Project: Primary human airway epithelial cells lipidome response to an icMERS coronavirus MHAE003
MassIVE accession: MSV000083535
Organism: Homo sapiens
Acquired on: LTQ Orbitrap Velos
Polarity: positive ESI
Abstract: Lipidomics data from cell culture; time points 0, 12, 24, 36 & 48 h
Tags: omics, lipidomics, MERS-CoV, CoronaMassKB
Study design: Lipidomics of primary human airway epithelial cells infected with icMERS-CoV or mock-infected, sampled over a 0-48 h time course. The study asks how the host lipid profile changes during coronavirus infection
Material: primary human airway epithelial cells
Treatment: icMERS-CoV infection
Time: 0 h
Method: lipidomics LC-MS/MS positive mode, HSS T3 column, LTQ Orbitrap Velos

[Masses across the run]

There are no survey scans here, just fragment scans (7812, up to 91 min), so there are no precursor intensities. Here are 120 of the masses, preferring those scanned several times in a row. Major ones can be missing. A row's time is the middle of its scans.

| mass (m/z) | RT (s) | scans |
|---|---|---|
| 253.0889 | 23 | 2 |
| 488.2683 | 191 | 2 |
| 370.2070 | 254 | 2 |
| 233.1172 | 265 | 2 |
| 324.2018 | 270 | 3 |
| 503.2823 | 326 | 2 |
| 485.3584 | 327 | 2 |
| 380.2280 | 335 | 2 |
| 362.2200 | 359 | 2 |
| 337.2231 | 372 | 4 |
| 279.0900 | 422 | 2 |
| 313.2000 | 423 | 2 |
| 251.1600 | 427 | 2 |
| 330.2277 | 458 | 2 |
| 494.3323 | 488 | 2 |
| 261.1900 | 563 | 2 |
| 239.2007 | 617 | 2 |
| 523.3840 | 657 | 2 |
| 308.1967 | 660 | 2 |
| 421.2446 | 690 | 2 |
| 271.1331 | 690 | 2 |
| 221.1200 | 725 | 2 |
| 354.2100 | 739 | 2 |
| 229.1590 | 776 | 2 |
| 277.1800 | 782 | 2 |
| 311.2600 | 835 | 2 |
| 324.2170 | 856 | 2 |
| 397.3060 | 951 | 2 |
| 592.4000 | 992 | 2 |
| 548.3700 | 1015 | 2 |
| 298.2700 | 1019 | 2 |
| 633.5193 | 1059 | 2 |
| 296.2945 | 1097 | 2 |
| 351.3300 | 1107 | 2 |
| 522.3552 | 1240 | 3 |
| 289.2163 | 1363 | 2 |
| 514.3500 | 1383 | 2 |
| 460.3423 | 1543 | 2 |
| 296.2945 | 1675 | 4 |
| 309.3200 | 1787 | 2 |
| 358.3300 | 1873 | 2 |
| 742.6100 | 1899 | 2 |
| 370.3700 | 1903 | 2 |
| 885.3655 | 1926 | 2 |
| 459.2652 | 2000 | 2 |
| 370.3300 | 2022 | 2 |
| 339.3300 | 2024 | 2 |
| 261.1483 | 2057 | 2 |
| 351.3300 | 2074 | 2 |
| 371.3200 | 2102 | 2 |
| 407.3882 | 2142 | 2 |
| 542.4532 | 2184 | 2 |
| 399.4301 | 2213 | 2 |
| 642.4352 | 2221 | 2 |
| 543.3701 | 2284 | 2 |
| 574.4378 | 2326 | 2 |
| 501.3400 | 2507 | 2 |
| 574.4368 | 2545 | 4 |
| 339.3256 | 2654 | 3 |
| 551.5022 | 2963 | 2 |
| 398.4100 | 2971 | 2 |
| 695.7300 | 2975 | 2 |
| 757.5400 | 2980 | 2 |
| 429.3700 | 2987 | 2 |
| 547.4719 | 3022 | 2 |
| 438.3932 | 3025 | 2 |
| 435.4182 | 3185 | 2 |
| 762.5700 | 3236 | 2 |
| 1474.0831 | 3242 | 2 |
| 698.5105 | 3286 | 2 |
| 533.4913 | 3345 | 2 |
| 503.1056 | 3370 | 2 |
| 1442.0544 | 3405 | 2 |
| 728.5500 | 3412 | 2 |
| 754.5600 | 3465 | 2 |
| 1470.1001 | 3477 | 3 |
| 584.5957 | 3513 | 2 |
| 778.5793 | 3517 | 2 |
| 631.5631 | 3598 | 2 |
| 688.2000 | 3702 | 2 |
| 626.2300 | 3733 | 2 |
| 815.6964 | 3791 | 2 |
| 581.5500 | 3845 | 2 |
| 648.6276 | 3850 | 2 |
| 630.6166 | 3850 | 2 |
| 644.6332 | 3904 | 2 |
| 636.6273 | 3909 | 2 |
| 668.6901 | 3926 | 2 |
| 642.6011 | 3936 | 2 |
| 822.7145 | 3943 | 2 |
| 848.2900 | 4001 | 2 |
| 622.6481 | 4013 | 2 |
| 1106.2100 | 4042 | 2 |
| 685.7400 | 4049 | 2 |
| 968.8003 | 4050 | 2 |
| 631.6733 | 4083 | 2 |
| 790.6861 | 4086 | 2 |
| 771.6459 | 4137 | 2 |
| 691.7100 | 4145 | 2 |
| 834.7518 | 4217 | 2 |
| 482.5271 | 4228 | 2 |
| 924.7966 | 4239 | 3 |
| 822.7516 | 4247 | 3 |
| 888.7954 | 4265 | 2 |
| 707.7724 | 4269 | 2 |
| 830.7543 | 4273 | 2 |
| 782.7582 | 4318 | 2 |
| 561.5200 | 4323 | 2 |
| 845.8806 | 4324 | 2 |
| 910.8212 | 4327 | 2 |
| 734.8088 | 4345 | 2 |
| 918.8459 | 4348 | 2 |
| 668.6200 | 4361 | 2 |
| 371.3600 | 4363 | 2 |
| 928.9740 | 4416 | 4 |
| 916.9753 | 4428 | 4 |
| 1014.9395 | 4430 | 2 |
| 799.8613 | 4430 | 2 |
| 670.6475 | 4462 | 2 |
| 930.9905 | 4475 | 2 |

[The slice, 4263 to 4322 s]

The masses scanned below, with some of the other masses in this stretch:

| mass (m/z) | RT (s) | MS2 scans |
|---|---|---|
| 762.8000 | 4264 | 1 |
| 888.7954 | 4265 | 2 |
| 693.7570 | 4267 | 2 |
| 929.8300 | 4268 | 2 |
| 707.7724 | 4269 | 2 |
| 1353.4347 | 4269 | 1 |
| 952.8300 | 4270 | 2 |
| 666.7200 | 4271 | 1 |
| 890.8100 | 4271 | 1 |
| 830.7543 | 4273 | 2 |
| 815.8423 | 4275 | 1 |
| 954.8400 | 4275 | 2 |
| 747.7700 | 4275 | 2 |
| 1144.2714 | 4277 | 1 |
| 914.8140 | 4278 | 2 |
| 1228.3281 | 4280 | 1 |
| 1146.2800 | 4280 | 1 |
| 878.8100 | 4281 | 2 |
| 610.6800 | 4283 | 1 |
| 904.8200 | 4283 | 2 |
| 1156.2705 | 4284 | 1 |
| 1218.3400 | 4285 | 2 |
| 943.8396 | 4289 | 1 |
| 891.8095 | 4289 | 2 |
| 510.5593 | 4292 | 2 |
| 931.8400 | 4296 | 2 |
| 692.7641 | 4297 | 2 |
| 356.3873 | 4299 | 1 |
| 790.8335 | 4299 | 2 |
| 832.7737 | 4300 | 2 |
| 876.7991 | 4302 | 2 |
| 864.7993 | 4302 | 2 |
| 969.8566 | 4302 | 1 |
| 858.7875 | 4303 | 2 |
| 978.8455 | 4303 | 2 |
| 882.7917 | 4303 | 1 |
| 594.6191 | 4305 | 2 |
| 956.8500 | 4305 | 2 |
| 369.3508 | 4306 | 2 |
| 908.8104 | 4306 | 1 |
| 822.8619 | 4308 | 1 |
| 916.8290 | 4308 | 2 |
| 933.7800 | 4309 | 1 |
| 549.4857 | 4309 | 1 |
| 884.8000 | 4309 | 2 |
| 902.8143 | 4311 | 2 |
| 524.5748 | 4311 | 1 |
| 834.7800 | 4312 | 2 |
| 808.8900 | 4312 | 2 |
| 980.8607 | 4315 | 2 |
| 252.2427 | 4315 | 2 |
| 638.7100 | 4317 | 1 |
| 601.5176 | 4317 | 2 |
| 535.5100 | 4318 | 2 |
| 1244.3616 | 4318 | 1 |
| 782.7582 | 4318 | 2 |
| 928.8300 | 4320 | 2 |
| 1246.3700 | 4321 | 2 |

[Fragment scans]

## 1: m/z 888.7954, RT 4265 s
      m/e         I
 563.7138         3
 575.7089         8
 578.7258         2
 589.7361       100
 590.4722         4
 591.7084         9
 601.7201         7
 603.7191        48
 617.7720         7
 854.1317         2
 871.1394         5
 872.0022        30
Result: The ion is C56H106NO6+. A better scan would help confirm this.

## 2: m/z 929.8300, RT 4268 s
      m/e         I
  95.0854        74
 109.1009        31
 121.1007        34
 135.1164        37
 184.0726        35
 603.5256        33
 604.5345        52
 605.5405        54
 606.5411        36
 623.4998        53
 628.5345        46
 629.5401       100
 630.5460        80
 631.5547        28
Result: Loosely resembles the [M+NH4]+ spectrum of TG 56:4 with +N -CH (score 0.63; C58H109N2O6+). Fragments with one fitting formula: 135.1164 C10H15+, 121.1007 C9H13+, 109.1009 C8H13+, 95.0854 C7H11+.

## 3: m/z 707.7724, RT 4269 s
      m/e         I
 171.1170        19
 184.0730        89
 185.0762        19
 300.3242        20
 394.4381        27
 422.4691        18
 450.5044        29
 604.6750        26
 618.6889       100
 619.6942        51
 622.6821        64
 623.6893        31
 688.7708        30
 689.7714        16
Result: Fragments with one fitting formula: 171.1170 C13H15+.

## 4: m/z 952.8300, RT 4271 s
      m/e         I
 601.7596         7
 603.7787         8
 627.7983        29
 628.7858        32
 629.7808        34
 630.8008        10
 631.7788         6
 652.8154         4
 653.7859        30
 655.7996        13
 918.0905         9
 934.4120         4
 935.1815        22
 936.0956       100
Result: Best ion formula, uncertain: C61H110NO6+. A better scan would help confirm this.

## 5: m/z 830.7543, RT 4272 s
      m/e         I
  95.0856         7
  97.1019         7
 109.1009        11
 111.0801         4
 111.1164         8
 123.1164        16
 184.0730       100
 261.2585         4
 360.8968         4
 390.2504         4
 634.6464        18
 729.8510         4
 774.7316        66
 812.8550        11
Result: Fragments with one fitting formula: 123.1164 C9H15+, 111.1164 C8H15+, 109.1009 C8H13+, 97.1019 C7H13+, 95.0856 C7H11+.

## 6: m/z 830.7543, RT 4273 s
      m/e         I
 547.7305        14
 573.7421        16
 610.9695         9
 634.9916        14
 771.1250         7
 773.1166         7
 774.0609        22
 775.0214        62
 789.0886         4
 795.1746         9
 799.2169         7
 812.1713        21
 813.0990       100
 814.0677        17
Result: Best ion formula, uncertain: C53H100NO5+. A better scan would help confirm this. Some main peaks are unassigned, so the spectrum may be mixed.

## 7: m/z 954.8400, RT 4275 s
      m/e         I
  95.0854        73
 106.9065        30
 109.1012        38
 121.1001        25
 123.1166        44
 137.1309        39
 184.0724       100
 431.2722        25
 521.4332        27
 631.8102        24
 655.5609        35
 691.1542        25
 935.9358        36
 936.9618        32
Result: Fragments with one fitting formula: 123.1166 C9H15+, 109.1012 C8H13+, 95.0854 C7H11+.

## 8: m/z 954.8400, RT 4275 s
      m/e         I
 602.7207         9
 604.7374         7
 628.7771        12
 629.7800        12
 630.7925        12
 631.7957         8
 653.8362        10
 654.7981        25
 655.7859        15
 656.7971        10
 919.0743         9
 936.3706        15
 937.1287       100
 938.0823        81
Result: Best ion formula, uncertain: C61H112NO6+. A better scan would help confirm this. Some main peaks are unassigned, so the spectrum may be mixed.

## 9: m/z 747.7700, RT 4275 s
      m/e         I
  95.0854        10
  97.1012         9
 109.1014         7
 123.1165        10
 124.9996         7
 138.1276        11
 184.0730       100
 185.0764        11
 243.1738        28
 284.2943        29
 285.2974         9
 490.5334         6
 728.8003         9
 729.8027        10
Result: Fragments with one fitting formula: 138.1276 C9H16N+, 123.1165 C9H15+, 109.1014 C8H13+, 97.1012 C7H13+, 95.0854 C7H11+.

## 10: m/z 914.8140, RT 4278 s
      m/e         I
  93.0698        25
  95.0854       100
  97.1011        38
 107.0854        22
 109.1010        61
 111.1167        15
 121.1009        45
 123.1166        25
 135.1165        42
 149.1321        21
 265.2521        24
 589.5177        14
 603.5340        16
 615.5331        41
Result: [M+NH4]+ of TG 55:4, C58H104O6 (rule-based lipid annotation).

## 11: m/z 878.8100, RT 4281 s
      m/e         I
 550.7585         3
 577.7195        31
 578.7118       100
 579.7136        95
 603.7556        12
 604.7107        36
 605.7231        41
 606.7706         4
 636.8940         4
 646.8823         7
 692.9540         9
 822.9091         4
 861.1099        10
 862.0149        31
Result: Best ion formula, uncertain: C55H106NO6+. The selected precursor is its M+2 isotope peak.

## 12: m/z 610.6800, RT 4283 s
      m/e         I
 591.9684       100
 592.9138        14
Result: Reads as inorganic or metal-containing ion. A better scan would help confirm this. (p = 0.64)

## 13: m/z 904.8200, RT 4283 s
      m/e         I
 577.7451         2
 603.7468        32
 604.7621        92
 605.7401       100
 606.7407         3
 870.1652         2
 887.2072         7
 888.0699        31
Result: Best ion formula, uncertain: C57H108NO6+. The selected precursor is its M+2 isotope peak.

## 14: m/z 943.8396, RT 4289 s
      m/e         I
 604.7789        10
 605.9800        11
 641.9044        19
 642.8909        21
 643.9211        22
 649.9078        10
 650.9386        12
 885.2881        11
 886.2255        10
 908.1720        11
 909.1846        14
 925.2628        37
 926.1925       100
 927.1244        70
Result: Best ion formula, uncertain: C59H111N2O6+. Another ion of the same compound would help confirm this. Some main peaks are unassigned, so the spectrum may be mixed.

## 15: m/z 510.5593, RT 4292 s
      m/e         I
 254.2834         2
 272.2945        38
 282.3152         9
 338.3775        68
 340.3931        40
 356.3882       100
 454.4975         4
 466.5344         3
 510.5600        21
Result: Ion C34H72NO+, likely [M]+ of C34H72NO; structure open. (p = 0.76).
Chance of each structure for C34H72NO [M]+: 0.14 CCCCCCCCCCCCCCCCC[N+](CCO)(CCCC)CCCCCCCCCCC (in silico) | 0.86 not listed

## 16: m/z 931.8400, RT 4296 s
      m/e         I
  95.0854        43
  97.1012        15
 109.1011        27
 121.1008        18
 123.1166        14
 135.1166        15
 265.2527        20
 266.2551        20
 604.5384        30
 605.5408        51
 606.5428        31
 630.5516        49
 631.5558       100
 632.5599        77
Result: Best ion formula, uncertain: C58H111N2O6+. Another ion of the same compound would help confirm this. (p = 0.58)

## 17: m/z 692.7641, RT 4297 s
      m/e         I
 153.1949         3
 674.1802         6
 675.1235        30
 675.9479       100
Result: Reads as inorganic or metal-containing ion. A better scan would help confirm this. (p = 0.69)

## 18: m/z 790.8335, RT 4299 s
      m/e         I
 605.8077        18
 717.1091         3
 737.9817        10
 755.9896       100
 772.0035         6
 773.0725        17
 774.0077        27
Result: Best ion formula, uncertain: C53H108NO2+. A better scan would help confirm this. Some main peaks are unassigned, so the spectrum may be mixed.

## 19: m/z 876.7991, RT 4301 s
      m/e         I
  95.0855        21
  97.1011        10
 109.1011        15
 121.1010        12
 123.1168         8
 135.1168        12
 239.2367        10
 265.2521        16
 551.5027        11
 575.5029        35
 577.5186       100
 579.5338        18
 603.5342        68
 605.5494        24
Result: Lipid: TG 52:2 (C55H102O6, [M+NH4]+).

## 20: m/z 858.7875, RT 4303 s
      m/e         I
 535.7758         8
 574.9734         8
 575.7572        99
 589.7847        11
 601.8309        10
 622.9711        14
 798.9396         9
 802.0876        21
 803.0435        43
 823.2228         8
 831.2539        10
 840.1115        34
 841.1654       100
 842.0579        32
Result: Best ion formula, uncertain: C55H104NO5+. A better scan would help confirm this. Some main peaks are unassigned, so the spectrum may be mixed.

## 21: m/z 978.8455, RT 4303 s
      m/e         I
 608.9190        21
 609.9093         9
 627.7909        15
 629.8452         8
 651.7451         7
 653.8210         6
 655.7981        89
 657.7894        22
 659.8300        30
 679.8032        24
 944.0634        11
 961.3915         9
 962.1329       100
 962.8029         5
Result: Best ion formula, uncertain: C63H112NO6+.

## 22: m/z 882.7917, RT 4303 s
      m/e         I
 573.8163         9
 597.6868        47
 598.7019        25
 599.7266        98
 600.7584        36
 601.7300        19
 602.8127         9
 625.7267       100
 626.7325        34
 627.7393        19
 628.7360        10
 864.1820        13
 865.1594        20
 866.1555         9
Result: Best ion formula, uncertain: C57H104NO5+. A better scan would help confirm this.

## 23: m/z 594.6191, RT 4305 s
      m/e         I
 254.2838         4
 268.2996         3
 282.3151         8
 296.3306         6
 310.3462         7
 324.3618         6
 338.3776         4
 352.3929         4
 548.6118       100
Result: Best ion formula, uncertain: C39H80NO2+. (p = 0.57) Class: Carboxylic acids and derivatives.

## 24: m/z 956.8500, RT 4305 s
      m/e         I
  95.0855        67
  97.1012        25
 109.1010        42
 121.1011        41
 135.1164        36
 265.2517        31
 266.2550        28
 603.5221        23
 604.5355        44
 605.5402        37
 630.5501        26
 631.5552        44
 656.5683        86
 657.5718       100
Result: Best ion formula, uncertain: C61H112NO6+. The selected precursor is its M+2 isotope peak. (p = 0.56)

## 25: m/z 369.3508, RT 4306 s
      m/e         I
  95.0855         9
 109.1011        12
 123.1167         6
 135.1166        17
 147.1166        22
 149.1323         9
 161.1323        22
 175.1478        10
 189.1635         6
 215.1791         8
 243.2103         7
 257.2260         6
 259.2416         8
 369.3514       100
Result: The ion is C27H45+. (p = 1.00) Class: Steroids and steroid derivatives.

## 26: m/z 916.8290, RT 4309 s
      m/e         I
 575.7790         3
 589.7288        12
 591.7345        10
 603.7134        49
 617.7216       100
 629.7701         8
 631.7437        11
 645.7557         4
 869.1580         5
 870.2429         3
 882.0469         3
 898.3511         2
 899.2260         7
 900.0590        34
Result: Best ion formula, uncertain: C58H110NO6+. A better scan would help confirm this.

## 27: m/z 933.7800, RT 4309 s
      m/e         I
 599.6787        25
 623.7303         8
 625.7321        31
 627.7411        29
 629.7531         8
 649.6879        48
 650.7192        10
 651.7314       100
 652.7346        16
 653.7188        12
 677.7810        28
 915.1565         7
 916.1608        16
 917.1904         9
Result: Best ion formula, uncertain: C59H106NaO6+. Another ion of the same compound would help confirm this.

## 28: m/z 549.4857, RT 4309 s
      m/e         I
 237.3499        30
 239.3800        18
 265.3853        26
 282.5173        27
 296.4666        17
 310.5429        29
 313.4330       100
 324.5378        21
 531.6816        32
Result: The ion is C35H65O4+. A better scan would help confirm this.

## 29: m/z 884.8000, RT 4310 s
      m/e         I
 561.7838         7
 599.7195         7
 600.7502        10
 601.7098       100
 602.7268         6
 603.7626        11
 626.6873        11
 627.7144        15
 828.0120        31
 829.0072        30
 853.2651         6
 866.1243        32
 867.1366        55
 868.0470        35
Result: Best ion formula, uncertain: C57H106NO5+. A better scan would help confirm this.

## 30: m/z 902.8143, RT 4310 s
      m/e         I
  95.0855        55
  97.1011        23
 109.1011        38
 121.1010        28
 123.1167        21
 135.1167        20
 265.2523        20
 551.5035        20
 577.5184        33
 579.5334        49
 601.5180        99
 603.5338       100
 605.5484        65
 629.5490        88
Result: [M+NH4]+ of TG 54:3, C57H104O6 (rule-based lipid annotation). Sum composition; the individual chains are not resolved.

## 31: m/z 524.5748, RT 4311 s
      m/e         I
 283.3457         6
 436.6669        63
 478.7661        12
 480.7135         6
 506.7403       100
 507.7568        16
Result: The ion is C35H74NO+. A better scan would help confirm this.

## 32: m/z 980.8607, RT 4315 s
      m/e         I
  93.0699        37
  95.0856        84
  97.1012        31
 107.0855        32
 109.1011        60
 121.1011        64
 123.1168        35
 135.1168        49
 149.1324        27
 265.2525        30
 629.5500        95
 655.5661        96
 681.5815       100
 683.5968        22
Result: triacylglycerol; TG 60:6; C63H110O6; [M+NH4]+. Sum composition; the individual chains are not resolved.

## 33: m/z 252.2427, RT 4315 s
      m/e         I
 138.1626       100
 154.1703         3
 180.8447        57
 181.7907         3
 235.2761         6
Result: The ion is C15H30N3+. A better scan would help confirm this. Some main peaks are unassigned, so the spectrum may be mixed.

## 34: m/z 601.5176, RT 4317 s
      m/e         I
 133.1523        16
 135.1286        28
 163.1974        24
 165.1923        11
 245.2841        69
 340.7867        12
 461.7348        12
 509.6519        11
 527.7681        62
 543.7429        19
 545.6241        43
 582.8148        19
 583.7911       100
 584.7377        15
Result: Best ion formula, uncertain: C39H69O4+. A better scan would help confirm this.

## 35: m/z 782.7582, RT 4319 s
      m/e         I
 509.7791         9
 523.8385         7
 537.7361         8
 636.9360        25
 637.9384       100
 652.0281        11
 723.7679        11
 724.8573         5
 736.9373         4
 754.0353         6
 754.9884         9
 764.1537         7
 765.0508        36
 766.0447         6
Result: Best ion formula, uncertain: C49H100NO5+.

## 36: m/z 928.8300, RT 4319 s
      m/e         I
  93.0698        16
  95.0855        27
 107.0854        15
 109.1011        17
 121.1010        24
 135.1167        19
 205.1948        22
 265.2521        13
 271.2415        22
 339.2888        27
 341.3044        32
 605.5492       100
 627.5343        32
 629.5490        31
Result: Lipid: TG 56:4 (C59H106O6, [M+NH4]+).

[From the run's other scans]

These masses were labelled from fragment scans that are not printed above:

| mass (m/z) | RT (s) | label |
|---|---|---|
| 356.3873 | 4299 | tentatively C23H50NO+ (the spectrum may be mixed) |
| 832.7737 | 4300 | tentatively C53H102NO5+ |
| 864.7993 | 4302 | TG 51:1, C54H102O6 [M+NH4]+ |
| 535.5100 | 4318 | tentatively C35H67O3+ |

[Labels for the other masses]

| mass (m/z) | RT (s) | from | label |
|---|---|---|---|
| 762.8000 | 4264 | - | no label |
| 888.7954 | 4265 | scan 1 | probably C56H106NO6+ |
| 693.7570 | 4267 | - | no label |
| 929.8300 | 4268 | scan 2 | no label |
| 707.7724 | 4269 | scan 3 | no label |
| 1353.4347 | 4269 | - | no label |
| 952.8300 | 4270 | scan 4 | tentatively C61H110NO6+ |
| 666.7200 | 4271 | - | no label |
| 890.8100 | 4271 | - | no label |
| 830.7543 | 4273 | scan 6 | tentatively C53H100NO5+ (the spectrum may be mixed) |
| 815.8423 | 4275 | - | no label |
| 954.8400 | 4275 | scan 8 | tentatively C61H112NO6+ (the spectrum may be mixed) |
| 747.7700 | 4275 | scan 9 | no label |
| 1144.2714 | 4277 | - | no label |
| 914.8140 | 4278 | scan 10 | TG 55:4, C58H104O6 [M+NH4]+ |
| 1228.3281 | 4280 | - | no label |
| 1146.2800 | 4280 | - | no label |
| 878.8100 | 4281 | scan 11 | perhaps an isotope peak of C55H106NO6+ |
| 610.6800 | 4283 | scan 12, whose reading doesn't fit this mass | no label |
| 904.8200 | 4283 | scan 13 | perhaps an isotope peak of C57H108NO6+ |
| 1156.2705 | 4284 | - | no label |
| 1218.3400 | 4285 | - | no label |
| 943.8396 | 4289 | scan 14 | tentatively C59H111N2O6+ (the spectrum may be mixed) |
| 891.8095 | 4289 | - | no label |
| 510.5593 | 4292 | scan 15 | probably C34H72NO [M]+ |
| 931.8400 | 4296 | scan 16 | tentatively C58H111N2O6+ |
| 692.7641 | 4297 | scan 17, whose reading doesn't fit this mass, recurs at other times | no label (perhaps background, or a peak's tail) |
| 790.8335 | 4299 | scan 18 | tentatively C53H108NO2+ (the spectrum may be mixed) |
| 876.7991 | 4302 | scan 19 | TG 52:2, C55H102O6 [M+NH4]+ |
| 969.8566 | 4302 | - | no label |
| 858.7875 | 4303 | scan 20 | tentatively C55H104NO5+ (the spectrum may be mixed) |
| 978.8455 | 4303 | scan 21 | tentatively C63H112NO6+ |
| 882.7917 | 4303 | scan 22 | tentatively C57H104NO5+ |
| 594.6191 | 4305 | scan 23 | tentatively C39H80NO2+ |
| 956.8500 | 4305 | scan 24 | perhaps an isotope peak of C61H112NO6+ |
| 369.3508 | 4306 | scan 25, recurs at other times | C27H45+ (perhaps background, or a peak's tail) |
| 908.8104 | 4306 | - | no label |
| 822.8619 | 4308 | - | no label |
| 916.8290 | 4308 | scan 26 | tentatively C58H110NO6+ |
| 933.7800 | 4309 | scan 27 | tentatively C59H106NaO6+ |
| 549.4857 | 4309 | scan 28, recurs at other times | probably C35H65O4+ (perhaps background, or a peak's tail) |
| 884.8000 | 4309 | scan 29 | tentatively C57H106NO5+ |
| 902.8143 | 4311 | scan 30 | TG 54:3, C57H104O6 [M+NH4]+ |
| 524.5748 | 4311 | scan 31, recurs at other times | probably C35H74NO+ (perhaps background, or a peak's tail) |
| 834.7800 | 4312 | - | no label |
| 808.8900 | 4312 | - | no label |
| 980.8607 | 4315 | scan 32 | TG 60:6, C63H110O6 [M+NH4]+ |
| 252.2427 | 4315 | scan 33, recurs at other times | probably C15H30N3+ (the spectrum may be mixed) (perhaps background, or a peak's tail) |
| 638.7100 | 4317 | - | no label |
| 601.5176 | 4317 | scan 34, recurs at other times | tentatively C39H69O4+ (perhaps background, or a peak's tail) |
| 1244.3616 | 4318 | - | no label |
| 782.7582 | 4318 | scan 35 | tentatively C49H100NO5+ |
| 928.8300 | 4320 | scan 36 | TG 56:4, C59H106O6 [M+NH4]+ |
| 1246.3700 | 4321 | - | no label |